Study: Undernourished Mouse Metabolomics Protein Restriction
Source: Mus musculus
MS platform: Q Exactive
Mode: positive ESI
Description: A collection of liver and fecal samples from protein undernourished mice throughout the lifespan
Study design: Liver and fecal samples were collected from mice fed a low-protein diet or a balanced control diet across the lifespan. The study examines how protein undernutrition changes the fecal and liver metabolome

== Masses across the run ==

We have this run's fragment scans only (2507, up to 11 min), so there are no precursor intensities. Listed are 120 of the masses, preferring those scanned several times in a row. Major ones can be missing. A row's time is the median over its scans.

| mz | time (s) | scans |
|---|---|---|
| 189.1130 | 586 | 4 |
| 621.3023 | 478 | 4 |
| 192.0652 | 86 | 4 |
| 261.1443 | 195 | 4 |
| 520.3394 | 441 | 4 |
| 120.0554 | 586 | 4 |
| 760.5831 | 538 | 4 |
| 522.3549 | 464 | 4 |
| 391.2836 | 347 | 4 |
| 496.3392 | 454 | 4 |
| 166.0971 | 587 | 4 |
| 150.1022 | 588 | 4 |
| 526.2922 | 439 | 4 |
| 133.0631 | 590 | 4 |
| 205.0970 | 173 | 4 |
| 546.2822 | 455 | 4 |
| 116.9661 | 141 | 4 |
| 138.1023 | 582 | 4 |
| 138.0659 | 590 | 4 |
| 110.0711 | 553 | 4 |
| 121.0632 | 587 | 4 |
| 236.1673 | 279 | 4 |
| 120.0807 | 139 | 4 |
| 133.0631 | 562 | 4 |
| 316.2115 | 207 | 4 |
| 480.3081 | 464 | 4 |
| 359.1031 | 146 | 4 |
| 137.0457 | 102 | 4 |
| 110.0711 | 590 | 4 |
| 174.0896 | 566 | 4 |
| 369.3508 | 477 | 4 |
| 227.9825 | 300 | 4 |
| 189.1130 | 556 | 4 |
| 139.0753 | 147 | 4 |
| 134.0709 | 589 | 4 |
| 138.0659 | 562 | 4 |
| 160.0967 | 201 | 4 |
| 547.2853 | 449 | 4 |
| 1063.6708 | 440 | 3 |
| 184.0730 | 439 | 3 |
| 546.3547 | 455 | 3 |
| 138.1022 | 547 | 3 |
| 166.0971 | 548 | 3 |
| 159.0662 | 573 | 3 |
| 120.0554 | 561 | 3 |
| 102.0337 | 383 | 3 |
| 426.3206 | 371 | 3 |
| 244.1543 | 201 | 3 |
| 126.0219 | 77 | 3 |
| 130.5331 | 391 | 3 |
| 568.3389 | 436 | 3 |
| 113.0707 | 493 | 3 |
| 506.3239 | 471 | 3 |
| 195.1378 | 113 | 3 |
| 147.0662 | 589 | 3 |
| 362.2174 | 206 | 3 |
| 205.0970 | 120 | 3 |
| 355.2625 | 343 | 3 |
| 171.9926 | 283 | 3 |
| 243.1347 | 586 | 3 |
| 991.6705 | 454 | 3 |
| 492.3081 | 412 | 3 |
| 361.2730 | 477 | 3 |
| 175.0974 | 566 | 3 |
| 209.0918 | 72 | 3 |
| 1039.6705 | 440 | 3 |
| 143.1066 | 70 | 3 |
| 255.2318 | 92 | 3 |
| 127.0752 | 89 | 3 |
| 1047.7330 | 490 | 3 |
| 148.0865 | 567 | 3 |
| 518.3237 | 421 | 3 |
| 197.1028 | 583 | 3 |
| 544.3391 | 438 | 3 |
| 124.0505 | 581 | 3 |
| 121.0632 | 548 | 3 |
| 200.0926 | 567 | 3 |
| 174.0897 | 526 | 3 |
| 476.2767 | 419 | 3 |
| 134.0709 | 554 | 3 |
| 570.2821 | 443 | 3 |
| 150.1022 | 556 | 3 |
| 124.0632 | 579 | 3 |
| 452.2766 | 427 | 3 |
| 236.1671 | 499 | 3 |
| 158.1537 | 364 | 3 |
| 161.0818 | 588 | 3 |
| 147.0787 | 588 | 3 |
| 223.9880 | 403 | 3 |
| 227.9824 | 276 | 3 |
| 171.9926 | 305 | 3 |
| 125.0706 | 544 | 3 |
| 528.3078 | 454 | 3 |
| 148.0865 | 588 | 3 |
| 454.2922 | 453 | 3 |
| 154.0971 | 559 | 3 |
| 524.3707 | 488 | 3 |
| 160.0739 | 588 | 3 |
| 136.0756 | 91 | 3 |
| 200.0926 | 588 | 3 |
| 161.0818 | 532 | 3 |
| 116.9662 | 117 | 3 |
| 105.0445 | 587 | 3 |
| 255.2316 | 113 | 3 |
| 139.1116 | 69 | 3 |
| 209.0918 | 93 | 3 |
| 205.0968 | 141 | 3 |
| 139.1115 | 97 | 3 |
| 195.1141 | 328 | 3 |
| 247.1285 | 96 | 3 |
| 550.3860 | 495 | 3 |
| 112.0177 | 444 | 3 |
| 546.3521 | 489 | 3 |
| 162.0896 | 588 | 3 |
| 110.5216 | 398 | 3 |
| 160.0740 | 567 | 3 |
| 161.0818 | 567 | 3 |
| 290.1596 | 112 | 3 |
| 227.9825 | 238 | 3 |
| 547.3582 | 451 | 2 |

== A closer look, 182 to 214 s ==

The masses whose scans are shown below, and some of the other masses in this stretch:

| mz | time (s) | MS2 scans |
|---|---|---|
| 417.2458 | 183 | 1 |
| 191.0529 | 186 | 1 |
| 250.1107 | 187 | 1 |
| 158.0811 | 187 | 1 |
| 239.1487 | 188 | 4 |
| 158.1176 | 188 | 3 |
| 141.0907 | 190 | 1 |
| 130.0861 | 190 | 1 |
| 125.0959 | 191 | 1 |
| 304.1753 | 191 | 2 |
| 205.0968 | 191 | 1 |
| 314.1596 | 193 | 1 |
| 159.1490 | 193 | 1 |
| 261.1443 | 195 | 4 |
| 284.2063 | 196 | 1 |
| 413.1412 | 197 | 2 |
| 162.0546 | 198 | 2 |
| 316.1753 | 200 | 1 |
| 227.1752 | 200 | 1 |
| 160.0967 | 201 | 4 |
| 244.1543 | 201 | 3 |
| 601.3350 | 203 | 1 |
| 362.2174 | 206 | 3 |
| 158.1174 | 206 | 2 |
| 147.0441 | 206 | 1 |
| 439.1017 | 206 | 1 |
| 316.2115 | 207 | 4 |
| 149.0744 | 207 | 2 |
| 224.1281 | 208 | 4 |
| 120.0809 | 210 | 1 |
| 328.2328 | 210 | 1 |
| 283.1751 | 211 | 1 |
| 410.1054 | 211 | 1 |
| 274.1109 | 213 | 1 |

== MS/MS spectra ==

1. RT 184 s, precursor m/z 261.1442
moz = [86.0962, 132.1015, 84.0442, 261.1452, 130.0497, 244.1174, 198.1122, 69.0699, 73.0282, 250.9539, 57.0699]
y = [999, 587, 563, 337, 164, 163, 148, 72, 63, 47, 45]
Putatively gamma-Glutamylleucine (C11H20N2O5, [M+H]+): CC(C)CC(NC(=O)CCC(N)C(=O)O)C(=O)O A positional isomer or stereoisomer could give the same spectrum. Compound class: Carboxylic acids and derivatives.
Annotated peaks: 84.0442 = C4H6NO+ | 86.0962 = C5H12N+ | 130.0497 = C5H8NO3+ | 132.1015 = C6H14NO2+ | 198.1122 = C10H16NO3+ | 244.1174 = C11H18NO5+ | 261.1452 = C11H21N2O5+ (precursor)

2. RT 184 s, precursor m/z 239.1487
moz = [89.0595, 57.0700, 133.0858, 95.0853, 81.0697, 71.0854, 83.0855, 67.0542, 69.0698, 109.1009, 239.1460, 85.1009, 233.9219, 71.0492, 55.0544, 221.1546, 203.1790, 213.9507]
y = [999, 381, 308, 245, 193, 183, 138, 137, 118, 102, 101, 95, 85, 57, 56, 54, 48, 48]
Composition C10H23O6+; not identified further. (p = 0.98).
Annotated peaks: 55.0544 = C4H7+ | 57.0700 = C4H9+ | 67.0542 = C5H7+ | 69.0698 = C5H9+ | 71.0492 = C4H7O+ | 71.0854 = C5H11+ | 81.0697 = C6H9+ | 83.0855 = C6H11+ | 85.1009 = C6H13+ | 89.0595 = C4H9O2+ | 95.0853 = C7H11+ | 109.1009 = C8H13+ | 133.0858 = C6H13O3+ | 239.1460 = C10H23O6+ (precursor)

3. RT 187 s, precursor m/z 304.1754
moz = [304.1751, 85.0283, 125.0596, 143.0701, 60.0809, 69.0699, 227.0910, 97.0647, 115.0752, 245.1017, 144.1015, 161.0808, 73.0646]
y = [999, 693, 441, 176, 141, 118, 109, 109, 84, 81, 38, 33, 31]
Lipid: CAR 7:1;O2 (C14H25NO6, [M+H]+). Only the carbons, unsaturation and extra oxygens of the chain are known.
Annotated peaks: 60.0809 = C3H10N+ | 69.0699 = C5H9+ | 73.0646 = C4H9O+ | 85.0283 = C4H5O2+ | 97.0647 = C6H9O+ | 115.0752 = C6H11O2+ | 125.0596 = C7H9O2+ | 143.0701 = C7H11O3+ | 144.1015 = C7H14NO2+ | 161.0808 = C7H13O4+ | 227.0910 = C11H15O5+ | 245.1017 = C11H17O6+ | 304.1751 = C14H26NO6+ (precursor)

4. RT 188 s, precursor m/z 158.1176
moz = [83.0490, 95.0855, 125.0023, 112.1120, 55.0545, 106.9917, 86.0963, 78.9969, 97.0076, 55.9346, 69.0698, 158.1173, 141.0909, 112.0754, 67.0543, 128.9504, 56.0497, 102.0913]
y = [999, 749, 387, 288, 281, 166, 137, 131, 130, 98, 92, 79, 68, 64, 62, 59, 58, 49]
Composition C8H16NO2+; not identified further. (p = 1.00).
Possible structures for C8H15NO2 [M+H]+ (probability): 0.12 2-aminooct-4-enoic acid, CCCC=CCC(N)C(=O)O | 0.03 2-amino-6-methylhept-5-enoic acid, CC(C)=CCCC(N)C(=O)O | 0.85 none of these
Annotated peaks: 55.0545 = C4H7+ | 56.0497 = C3H6N+ | 67.0543 = C5H7+ | 69.0698 = C5H9+ | 83.0490 = C5H7O+ | 86.0963 = C5H12N+ | 95.0855 = C7H11+ | 102.0913 = C5H12NO+ | 112.0754 = C6H10NO+ | 112.1120 = C7H14N+ | 141.0909 = C8H13O2+ | 158.1173 = C8H16NO2+ (precursor)

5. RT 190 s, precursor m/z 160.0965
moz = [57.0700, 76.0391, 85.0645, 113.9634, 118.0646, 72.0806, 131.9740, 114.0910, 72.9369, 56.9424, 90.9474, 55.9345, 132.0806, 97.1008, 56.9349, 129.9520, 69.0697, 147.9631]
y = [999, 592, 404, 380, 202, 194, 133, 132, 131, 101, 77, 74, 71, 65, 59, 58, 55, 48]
Ion C7H14NO3+, likely [M+H]+ of C7H13NO3; structure open. (p = 1.00). Likely class: Carboxylic acids and derivatives.
Possible structures for C7H13NO3 [M+H]+ (probability): 0.31 Gly-C5:0, CCCCC(=O)NCC(=O)O | 0.15 Isovalerylglycine, CC(C)CC(=O)NCC(=O)O | 0.05 2-methylbutyrylglycine, CCC(C)C(=O)NCC(=O)O | 0.49 none of these
Annotated peaks: 57.0700 = C4H9+ | 69.0697 = C5H9+ | 72.0806 = C4H10N+ | 76.0391 = C2H6NO2+ | 85.0645 = C5H9O+ | 114.0910 = C6H12NO+

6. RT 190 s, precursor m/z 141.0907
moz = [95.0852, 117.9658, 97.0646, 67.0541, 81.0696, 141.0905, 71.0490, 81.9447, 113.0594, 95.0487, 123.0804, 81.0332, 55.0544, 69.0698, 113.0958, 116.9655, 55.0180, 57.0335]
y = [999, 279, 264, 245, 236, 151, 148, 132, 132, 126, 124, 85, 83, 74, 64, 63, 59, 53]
Ion C8H13O2+, likely [M+H]+ of C8H12O2; structure open. (p = 0.75).
Possible structures for C8H14O3 [M+H-H2O]+ (probability): 0.10 2-Oxooctanoic acid, CCCCCCC(=O)C(=O)O | 0.04 4-keto-n-caprylic acid, CCCCC(=O)CCC(=O)O | 0.86 none of these
Annotated peaks: 55.0180 = C3H3O+ | 55.0544 = C4H7+ | 57.0335 = C3H5O+ | 67.0541 = C5H7+ | 69.0698 = C5H9+ | 71.0490 = C4H7O+ | 81.0332 = C5H5O+ | 81.0696 = C6H9+ | 95.0487 = C6H7O+ | 95.0852 = C7H11+ | 97.0646 = C6H9O+ | 113.0594 = C6H9O2+ | 113.0958 = C7H13O+ | 123.0804 = C8H11O+ | 141.0905 = C8H13O2+ (precursor)

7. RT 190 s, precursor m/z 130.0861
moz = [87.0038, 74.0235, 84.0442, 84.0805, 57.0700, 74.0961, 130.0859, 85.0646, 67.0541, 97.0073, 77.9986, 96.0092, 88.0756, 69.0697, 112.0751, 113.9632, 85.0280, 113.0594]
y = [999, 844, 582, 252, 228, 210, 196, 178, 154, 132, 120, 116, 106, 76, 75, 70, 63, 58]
Composition C6H12NO2+; not identified further. (p = 1.00).
Annotated peaks: 57.0700 = C4H9+ | 67.0541 = C5H7+ | 69.0697 = C5H9+ | 74.0235 = C2H4NO2+ | 74.0961 = C4H12N+ | 84.0442 = C4H6NO+ | 84.0805 = C5H10N+ | 85.0280 = C4H5O2+ | 85.0646 = C5H9O+ | 88.0756 = C4H10NO+ | 112.0751 = C6H10NO+ | 113.0594 = C6H9O2+ | 130.0859 = C6H12NO2+ (precursor)

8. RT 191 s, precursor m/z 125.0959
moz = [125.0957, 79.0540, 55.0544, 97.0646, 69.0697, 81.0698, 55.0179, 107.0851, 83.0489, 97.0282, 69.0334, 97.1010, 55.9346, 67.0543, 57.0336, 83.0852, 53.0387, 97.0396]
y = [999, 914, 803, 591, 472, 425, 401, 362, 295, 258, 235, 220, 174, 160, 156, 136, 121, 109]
Composition C8H13O+; not identified further. (p = 1.00).
Annotated peaks: 53.0387 = C4H5+ | 55.0179 = C3H3O+ | 55.0544 = C4H7+ | 57.0336 = C3H5O+ | 67.0543 = C5H7+ | 69.0334 = C4H5O+ | 69.0697 = C5H9+ | 79.0540 = C6H7+ | 81.0698 = C6H9+ | 83.0489 = C5H7O+ | 83.0852 = C6H11+ | 97.0646 = C6H9O+ | 97.1010 = C7H13+ | 107.0851 = C8H11+ | 125.0957 = C8H13O+ (precursor)

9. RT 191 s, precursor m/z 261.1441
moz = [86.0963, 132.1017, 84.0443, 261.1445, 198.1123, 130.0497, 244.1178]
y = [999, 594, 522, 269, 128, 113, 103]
C11H20N2O5, seen as [M+H]+. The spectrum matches gamma-Glutamylleucine, CC(C)CC(NC(=O)CCC(N)C(=O)O)C(=O)O (MSI level 2). Regioisomers cannot be ruled out by MS2.
Annotated peaks: 84.0443 = C4H6NO+ | 86.0963 = C5H12N+ | 130.0497 = C5H8NO3+ | 132.1017 = C6H14NO2+ | 198.1123 = C10H16NO3+ | 244.1178 = C11H18NO5+ | 261.1445 = C11H21N2O5+ (precursor)

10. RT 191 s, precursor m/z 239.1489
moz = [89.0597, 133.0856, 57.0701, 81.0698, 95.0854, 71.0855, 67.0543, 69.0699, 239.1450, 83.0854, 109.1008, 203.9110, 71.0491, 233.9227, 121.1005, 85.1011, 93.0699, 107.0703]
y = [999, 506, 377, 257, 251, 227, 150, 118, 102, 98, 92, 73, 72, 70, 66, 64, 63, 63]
Composition C10H23O6+; not identified further. (p = 0.98).
Annotated peaks: 57.0701 = C4H9+ | 67.0543 = C5H7+ | 69.0699 = C5H9+ | 71.0491 = C4H7O+ | 71.0855 = C5H11+ | 81.0698 = C6H9+ | 83.0854 = C6H11+ | 85.1011 = C6H13+ | 89.0597 = C4H9O2+ | 93.0699 = C7H9+ | 95.0854 = C7H11+ | 107.0703 = C4H11O3+ | 109.1008 = C8H13+ | 121.1005 = C9H13+ | 133.0856 = C6H13O3+

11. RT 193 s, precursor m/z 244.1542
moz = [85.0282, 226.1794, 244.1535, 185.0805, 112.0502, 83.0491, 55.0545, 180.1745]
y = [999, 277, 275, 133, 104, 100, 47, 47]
[M+H]+ of CAR 5:1, C12H21NO4 (rule-based lipid annotation). The chain is known only by its carbons and double bonds.
Annotated peaks: 55.0545 = C4H7+ | 83.0491 = C5H7O+ | 85.0282 = C4H5O2+ | 185.0805 = C9H13O4+ | 244.1535 = C12H22NO4+ (precursor)

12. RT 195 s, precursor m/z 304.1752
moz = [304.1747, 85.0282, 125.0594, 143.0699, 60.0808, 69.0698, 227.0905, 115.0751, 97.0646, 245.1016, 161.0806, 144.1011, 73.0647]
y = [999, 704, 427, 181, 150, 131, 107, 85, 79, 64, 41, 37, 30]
CAR 7:1;O2, C14H25NO6, [M+H]+; acylcarnitine by its class-specific fragments.
Annotated peaks: 60.0808 = C3H10N+ | 69.0698 = C5H9+ | 73.0647 = C4H9O+ | 85.0282 = C4H5O2+ | 97.0646 = C6H9O+ | 115.0751 = C6H11O2+ | 125.0594 = C7H9O2+ | 143.0699 = C7H11O3+ | 144.1011 = C7H14NO2+ | 161.0806 = C7H13O4+ | 227.0905 = C11H15O5+ | 245.1016 = C11H17O6+ | 304.1747 = C14H26NO6+ (precursor)

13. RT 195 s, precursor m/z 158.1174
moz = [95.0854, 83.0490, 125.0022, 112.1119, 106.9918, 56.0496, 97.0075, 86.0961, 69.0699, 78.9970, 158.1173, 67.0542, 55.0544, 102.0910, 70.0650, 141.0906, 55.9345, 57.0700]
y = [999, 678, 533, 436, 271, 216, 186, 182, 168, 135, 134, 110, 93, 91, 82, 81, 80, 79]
Composition C8H16NO2+; not identified further. (p = 1.00).
Possible structures for C8H15NO2 [M+H]+ (probability): 0.12 2-aminooct-4-enoic acid, CCCC=CCC(N)C(=O)O | 0.03 2-amino-6-methylhept-5-enoic acid, CC(C)=CCCC(N)C(=O)O | 0.85 none of these
Annotated peaks: 55.0544 = C4H7+ | 56.0496 = C3H6N+ | 57.0700 = C4H9+ | 67.0542 = C5H7+ | 69.0699 = C5H9+ | 70.0650 = C4H8N+ | 83.0490 = C5H7O+ | 86.0961 = C5H12N+ | 95.0854 = C7H11+ | 102.0910 = C5H12NO+ | 112.1119 = C7H14N+ | 141.0906 = C8H13O2+ | 158.1173 = C8H16NO2+ (precursor)

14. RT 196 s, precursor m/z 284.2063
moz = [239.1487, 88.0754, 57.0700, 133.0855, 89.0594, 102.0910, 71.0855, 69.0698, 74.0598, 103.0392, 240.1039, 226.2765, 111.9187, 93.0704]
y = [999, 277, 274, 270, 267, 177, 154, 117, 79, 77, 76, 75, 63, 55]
Tentative composition C12H30NO6+. This spectrum alone may not be enough to confirm it. (p = 0.82).
Annotated peaks: 57.0700 = C4H9+ | 69.0698 = C5H9+ | 71.0855 = C5H11+ | 89.0594 = C4H9O2+ | 93.0704 = C7H9+ | 103.0392 = C4H7O3+ | 133.0855 = C6H13O3+ | 239.1487 = C10H23O6+

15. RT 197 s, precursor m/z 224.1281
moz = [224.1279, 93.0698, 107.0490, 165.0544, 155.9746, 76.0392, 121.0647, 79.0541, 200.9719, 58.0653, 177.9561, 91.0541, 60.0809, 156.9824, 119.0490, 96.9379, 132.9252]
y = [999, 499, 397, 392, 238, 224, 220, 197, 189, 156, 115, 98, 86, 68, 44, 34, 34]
Composition C12H18NO3+; not identified further. (p = 1.00).
Annotated peaks: 58.0653 = C3H8N+ | 60.0809 = C3H10N+ | 76.0392 = C2H6NO2+ | 79.0541 = C6H7+ | 91.0541 = C7H7+ | 93.0698 = C7H9+ | 107.0490 = C7H7O+ | 119.0490 = C8H7O+ | 121.0647 = C8H9O+ | 165.0544 = C9H9O3+ | 224.1279 = C12H18NO3+ (precursor)

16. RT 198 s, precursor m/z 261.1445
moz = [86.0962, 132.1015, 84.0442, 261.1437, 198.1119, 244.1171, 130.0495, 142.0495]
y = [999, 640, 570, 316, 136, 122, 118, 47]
Putatively gamma-Glutamylleucine (C11H20N2O5, [M+H]+): CC(C)CC(NC(=O)CCC(N)C(=O)O)C(=O)O Regioisomers cannot be ruled out by MS2.
Annotated peaks: 84.0442 = C4H6NO+ | 86.0962 = C5H12N+ | 130.0495 = C5H8NO3+ | 132.1015 = C6H14NO2+ | 142.0495 = C6H8NO3+ | 198.1119 = C10H16NO3+ | 244.1171 = C11H18NO5+ | 261.1437 = C11H21N2O5+ (precursor)

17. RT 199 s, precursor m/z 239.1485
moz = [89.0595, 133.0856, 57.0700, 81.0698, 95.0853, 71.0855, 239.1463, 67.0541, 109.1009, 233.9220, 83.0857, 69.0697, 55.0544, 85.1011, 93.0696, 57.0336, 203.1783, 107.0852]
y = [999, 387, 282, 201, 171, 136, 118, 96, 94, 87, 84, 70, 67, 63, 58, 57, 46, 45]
Composition C10H23O6+; not identified further. (p = 0.98).
Annotated peaks: 55.0544 = C4H7+ | 57.0336 = C3H5O+ | 57.0700 = C4H9+ | 67.0541 = C5H7+ | 69.0697 = C5H9+ | 71.0855 = C5H11+ | 81.0698 = C6H9+ | 83.0857 = C6H11+ | 85.1011 = C6H13+ | 89.0595 = C4H9O2+ | 93.0696 = C7H9+ | 95.0853 = C7H11+ | 107.0852 = C8H11+ | 109.1009 = C8H13+ | 133.0856 = C6H13O3+ | 239.1463 = C10H23O6+ (precursor)

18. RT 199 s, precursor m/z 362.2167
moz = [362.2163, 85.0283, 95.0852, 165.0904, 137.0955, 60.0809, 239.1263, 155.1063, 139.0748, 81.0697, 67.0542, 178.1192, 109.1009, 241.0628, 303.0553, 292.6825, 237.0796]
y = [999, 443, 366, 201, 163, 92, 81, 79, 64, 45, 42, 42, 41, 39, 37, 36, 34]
Lipid CAR 10:1;O3 (C17H31NO7, [M+H]+); chains and positions are not fixed. (p = 0.97).
Annotated peaks: 60.0809 = C3H10N+ | 67.0542 = C5H7+ | 81.0697 = C6H9+ | 85.0283 = C4H5O2+ | 95.0852 = C7H11+ | 109.1009 = C8H13+ | 137.0955 = C9H13O+ | 139.0748 = C8H11O2+ | 155.1063 = C9H15O2+ | 165.0904 = C10H13O2+ | 362.2163 = C17H32NO7+ (precursor)

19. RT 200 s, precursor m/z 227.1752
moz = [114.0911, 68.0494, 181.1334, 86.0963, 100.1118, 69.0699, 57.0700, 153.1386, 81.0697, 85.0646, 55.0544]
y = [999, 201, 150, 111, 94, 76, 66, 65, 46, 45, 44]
Composition C12H23N2O2+; not identified further. A better scan would help confirm this. (p = 0.97).
Annotated peaks: 55.0544 = C4H7+ | 57.0700 = C4H9+ | 68.0494 = C4H6N+ | 69.0699 = C5H9+ | 81.0697 = C6H9+ | 85.0646 = C5H9O+ | 86.0963 = C5H12N+ | 100.1118 = C6H14N+ | 114.0911 = C6H12NO+ | 153.1386 = C9H17N2+ | 181.1334 = C10H17N2O+

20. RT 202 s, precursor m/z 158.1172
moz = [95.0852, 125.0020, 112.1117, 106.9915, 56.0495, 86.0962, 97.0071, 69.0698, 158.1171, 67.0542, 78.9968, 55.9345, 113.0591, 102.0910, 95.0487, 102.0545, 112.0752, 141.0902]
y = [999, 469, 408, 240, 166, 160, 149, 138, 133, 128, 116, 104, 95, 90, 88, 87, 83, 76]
Composition C8H16NO2+; not identified further. (p = 1.00).
Possible structures for C8H15NO2 [M+H]+ (probability): 0.13 2-aminooct-4-enoic acid, CCCC=CCC(N)C(=O)O | 0.03 2-amino-6-methylhept-5-enoic acid, CC(C)=CCCC(N)C(=O)O | 0.84 none of these
Annotated peaks: 56.0495 = C3H6N+ | 67.0542 = C5H7+ | 69.0698 = C5H9+ | 86.0962 = C5H12N+ | 95.0487 = C6H7O+ | 95.0852 = C7H11+ | 102.0545 = C4H8NO2+ | 102.0910 = C5H12NO+ | 112.0752 = C6H10NO+ | 112.1117 = C7H14N+ | 113.0591 = C6H9O2+ | 141.0902 = C8H13O2+ | 158.1171 = C8H16NO2+ (precursor)

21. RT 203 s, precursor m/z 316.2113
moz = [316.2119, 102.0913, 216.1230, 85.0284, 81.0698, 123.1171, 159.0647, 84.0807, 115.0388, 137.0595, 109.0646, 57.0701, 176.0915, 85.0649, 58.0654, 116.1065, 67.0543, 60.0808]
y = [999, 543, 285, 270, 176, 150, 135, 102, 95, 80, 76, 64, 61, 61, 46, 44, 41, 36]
acylcarnitine; CAR 9:1;O; C16H29NO5; [M+H]+. The places of the oxygens and of any double bond are not determined.
Annotated peaks: 57.0701 = C4H9+ | 58.0654 = C3H8N+ | 60.0808 = C3H10N+ | 67.0543 = C5H7+ | 81.0698 = C6H9+ | 84.0807 = C5H10N+ | 85.0284 = C4H5O2+ | 85.0649 = C5H9O+ | 102.0913 = C5H12NO+ | 109.0646 = C7H9O+ | 115.0388 = C5H7O3+ | 116.1065 = C6H14NO+ | 123.1171 = C9H15+ | 137.0595 = C8H9O2+ | 159.0647 = C7H11O4+ | 176.0915 = C7H14NO4+ | 216.1230 = C10H18NO4+ | 316.2119 = C16H30NO5+ (precursor)

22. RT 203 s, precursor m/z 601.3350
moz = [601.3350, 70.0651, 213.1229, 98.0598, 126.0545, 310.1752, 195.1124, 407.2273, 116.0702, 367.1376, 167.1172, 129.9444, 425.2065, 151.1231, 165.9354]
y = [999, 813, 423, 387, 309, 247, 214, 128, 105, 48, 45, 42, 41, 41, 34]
Likely O=C(O)C1CCCN1C(=O)C1CCCN1C(=O)C1CCCN1C(=O)C1CCCN1C(=O)C1CCCN1C(=O)C1CCCN1 or a close isomer (C30H44N6O7, [M+H]+). (p = 0.74).
Annotated peaks: 70.0651 = C4H8N+ | 98.0598 = C5H8NO+ | 116.0702 = C5H10NO2+ | 126.0545 = C6H8NO2+ | 151.1231 = C9H15N2+ | 167.1172 = C9H15N2O+ | 195.1124 = C10H15N2O2+ | 213.1229 = C10H17N2O3+ | 310.1752 = C15H24N3O4+ | 367.1376 = C19H19N4O4+ | 407.2273 = C20H31N4O5+ | 425.2065 = C24H29N2O5+ | 601.3350 = C30H45N6O7+ (precursor)

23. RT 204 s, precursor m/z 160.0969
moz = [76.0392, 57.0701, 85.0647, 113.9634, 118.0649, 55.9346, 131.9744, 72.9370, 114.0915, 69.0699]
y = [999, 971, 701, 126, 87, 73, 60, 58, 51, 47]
Ion C7H14NO3+, likely [M+H]+ of C7H13NO3; structure open. (p = 1.00). Likely class: Carboxylic acids and derivatives.
Possible structures for C7H13NO3 [M+H]+ (probability): 0.31 Gly-C5:0, CCCCC(=O)NCC(=O)O | 0.15 Isovalerylglycine, CC(C)CC(=O)NCC(=O)O | 0.05 2-methylbutyrylglycine, CCC(C)C(=O)NCC(=O)O | 0.49 none of these
Annotated peaks: 57.0701 = C4H9+ | 69.0699 = C5H9+ | 76.0392 = C2H6NO2+ | 85.0647 = C5H9O+ | 114.0915 = C6H12NO+

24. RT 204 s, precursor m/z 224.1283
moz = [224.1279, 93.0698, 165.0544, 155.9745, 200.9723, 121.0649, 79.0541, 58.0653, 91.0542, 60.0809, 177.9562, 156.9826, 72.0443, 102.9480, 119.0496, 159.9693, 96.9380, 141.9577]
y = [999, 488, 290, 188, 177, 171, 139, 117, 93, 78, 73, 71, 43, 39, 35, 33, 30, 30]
Composition C12H18NO3+; not identified further. (p = 1.00).
Annotated peaks: 58.0653 = C3H8N+ | 60.0809 = C3H10N+ | 72.0443 = C3H6NO+ | 79.0541 = C6H7+ | 91.0542 = C7H7+ | 93.0698 = C7H9+ | 119.0496 = C8H7O+ | 121.0649 = C8H9O+ | 165.0544 = C9H9O3+ | 224.1279 = C12H18NO3+ (precursor)

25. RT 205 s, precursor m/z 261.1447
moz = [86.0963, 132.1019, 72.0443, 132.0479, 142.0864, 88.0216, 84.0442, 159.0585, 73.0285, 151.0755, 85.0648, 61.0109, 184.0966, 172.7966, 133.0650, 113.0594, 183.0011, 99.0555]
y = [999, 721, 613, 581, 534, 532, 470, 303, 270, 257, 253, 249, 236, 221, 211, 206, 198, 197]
Tentatively gamma-Glutamylleucine, CC(C)CC(NC(=O)CCC(N)C(=O)O)C(=O)O or a related isomer (C11H20N2O5, [M+H]+). (p = 0.62). Likely class: Carboxylic acids and derivatives. A better scan would help confirm this.
Possible structures for C11H20N2O5 [M+H]+ (probability): 0.37 gamma-Glutamylleucine, CC(C)CC(NC(=O)CCC(N)C(=O)O)C(=O)O | 0.15 gamma-Glu-Ile, CCC(C)C(NC(=O)CCC(N)C(=O)O)C(=O)O | 0.04 2-[[(4S)-4-amino-4-carboxybutanoyl]amino]hexanoic acid, CCCCC(NC(=O)CCC(N)C(=O)O)C(=O)O | 0.44 none of these
Annotated peaks: 72.0443 = C3H6NO+ | 73.0285 = C3H5O2+ | 84.0442 = C4H6NO+ | 85.0648 = C5H9O+ | 86.0963 = C5H12N+ | 99.0555 = C4H7N2O+ | 113.0594 = C6H9O2+ | 132.1019 = C6H14NO2+ | 133.0650 = C9H9O+ | 142.0864 = C7H12NO2+ | 151.0755 = C9H11O2+ | 184.0966 = C9H14NO3+

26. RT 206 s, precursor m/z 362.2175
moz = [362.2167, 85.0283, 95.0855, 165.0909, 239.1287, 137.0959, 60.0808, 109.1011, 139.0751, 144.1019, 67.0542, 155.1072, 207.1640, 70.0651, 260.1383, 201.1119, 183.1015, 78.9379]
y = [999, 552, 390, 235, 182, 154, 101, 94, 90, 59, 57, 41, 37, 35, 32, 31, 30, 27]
Lipid CAR 10:1;O3 (C17H31NO7, [M+H]+); chains and positions are not fixed. (p = 0.98).
Annotated peaks: 60.0808 = C3H10N+ | 67.0542 = C5H7+ | 70.0651 = C4H8N+ | 85.0283 = C4H5O2+ | 95.0855 = C7H11+ | 109.1011 = C8H13+ | 137.0959 = C9H13O+ | 139.0751 = C8H11O2+ | 144.1019 = C7H14NO2+ | 165.0909 = C10H13O2+ | 183.1015 = C10H15O3+ | 201.1119 = C10H17O4+ | 362.2167 = C17H32NO7+ (precursor)

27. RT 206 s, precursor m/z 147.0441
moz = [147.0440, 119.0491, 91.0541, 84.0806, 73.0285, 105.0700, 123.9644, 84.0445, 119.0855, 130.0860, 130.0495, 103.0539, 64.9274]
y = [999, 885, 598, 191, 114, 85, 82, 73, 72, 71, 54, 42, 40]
Mass differences fit CO to 119.0491. By mass alone: 91.0541 C7H7+, 84.0806 C5H10N+, 84.0445 C4H6NO+. Commonly read as 91.0541 (benzyl or tropylium), 84.0806 (lysine or pipecolate immonium), though other structures fit.

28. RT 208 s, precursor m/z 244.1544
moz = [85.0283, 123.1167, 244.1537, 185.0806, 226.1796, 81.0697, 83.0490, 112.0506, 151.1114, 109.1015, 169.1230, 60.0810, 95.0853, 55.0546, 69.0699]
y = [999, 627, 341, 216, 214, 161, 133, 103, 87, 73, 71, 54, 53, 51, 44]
Lipid: CAR 5:1 (C12H21NO4, [M+H]+).
Annotated peaks: 55.0546 = C4H7+ | 60.0810 = C3H10N+ | 69.0699 = C5H9+ | 81.0697 = C6H9+ | 83.0490 = C5H7O+ | 85.0283 = C4H5O2+ | 95.0853 = C7H11+ | 109.1015 = C8H13+ | 123.1167 = C9H15+ | 151.1114 = C10H15O+ | 185.0806 = C9H13O4+ | 244.1537 = C12H22NO4+ (precursor)

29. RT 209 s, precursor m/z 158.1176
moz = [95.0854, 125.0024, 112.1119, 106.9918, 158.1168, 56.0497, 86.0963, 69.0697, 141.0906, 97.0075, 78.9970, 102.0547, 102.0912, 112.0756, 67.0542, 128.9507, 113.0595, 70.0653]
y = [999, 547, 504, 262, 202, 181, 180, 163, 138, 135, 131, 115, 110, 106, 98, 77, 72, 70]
Composition C8H16NO2+; not identified further. (p = 1.00).
Possible structures for C8H15NO2 [M+H]+ (probability): 0.13 2-aminooct-4-enoic acid, CCCC=CCC(N)C(=O)O | 0.03 2-amino-6-methylhept-5-enoic acid, CC(C)=CCCC(N)C(=O)O | 0.84 none of these
Annotated peaks: 56.0497 = C3H6N+ | 67.0542 = C5H7+ | 69.0697 = C5H9+ | 70.0653 = C4H8N+ | 86.0963 = C5H12N+ | 95.0854 = C7H11+ | 102.0547 = C4H8NO2+ | 102.0912 = C5H12NO+ | 112.0756 = C6H10NO+ | 112.1119 = C7H14N+ | 113.0595 = C6H9O2+ | 141.0906 = C8H13O2+ | 158.1168 = C8H16NO2+ (precursor)

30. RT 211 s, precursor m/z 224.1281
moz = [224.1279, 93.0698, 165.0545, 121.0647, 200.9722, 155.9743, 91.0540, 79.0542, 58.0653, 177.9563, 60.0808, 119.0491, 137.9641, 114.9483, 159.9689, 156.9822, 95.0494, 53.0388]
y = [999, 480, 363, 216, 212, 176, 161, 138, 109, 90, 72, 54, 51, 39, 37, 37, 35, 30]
Composition C12H18NO3+; not identified further. (p = 1.00).
Annotated peaks: 53.0388 = C4H5+ | 58.0653 = C3H8N+ | 60.0808 = C3H10N+ | 79.0542 = C6H7+ | 91.0540 = C7H7+ | 93.0698 = C7H9+ | 95.0494 = C6H7O+ | 119.0491 = C8H7O+ | 121.0647 = C8H9O+ | 165.0545 = C9H9O3+ | 224.1279 = C12H18NO3+ (precursor)

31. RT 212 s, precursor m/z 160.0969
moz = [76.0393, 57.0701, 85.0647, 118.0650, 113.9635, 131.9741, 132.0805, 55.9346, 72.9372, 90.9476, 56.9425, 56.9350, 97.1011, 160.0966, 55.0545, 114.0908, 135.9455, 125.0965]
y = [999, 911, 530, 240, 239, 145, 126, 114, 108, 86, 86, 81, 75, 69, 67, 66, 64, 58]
Ion C7H14NO3+, likely [M+H]+ of C7H13NO3; structure open. (p = 1.00). Likely class: Carboxylic acids and derivatives.
Possible structures for C7H13NO3 [M+H]+ (probability): 0.31 Gly-C5:0, CCCCC(=O)NCC(=O)O | 0.15 Isovalerylglycine, CC(C)CC(=O)NCC(=O)O | 0.05 2-methylbutyrylglycine, CCC(C)C(=O)NCC(=O)O | 0.49 none of these
Annotated peaks: 55.0545 = C4H7+ | 57.0701 = C4H9+ | 76.0393 = C2H6NO2+ | 85.0647 = C5H9O+ | 114.0908 = C6H12NO+ | 160.0966 = C7H14NO3+ (precursor)

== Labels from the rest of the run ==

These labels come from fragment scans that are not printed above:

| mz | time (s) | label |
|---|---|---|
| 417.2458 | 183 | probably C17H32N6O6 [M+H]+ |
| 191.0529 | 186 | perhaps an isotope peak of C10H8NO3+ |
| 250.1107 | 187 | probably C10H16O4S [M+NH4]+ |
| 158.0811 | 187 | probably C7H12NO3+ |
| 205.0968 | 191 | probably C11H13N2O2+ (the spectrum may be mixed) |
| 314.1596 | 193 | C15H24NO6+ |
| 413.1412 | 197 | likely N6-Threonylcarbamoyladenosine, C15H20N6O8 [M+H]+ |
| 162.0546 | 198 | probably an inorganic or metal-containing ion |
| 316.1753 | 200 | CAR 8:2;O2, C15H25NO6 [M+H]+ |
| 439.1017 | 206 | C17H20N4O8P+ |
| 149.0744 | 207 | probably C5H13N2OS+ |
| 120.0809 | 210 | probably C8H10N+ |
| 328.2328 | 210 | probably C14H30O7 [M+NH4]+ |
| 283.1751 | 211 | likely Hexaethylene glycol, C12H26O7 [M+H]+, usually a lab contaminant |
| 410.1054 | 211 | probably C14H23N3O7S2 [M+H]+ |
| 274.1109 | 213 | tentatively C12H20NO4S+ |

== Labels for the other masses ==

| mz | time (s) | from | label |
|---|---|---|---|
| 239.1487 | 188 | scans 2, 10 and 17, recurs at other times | C10H23O6+ (perhaps background, or a peak's tail) |
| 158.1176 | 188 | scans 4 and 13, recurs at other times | C8H16NO2+ (perhaps background, or a peak's tail) |
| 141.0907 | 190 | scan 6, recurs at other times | probably C8H12O2 [M+H]+ (perhaps background, or a peak's tail) |
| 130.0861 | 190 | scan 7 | C6H12NO2+ |
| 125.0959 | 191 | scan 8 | C8H13O+ |
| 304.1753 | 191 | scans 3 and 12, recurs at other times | CAR 7:1;O2, C14H25NO6 [M+H]+ (perhaps background, or a peak's tail) |
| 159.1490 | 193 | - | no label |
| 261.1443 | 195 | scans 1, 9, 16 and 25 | putatively gamma-Glutamylleucine or an isomer, C11H20N2O5 [M+H]+ |
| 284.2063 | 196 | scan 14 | tentatively C12H30NO6+ |
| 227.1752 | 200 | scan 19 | probably C12H23N2O2+ |
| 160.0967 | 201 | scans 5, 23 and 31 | probably C7H13NO3 [M+H]+ |
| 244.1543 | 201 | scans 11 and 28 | CAR 5:1, C12H21NO4 [M+H]+ |
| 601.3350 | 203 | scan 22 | likely O=C(O)C1CCCN1C(=O)C1CCCN1C(=O)C1CCCN1C(=O)C1CCCN1C(=O)C1CCCN1C(=O)C1CCCN1 or an isomer, C30H44N6O7 [M+H]+, usually a lab contaminant |
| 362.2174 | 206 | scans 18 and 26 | CAR 10:1;O3, C17H31NO7 [M+H]+ |
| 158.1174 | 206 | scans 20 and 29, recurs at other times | C8H16NO2+ (perhaps background, or a peak's tail) |
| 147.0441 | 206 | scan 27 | no label |
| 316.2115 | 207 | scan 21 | CAR 9:1;O, C16H29NO5 [M+H]+ |
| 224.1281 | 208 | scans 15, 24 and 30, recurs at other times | C12H18NO3+ (perhaps background, or a peak's tail) |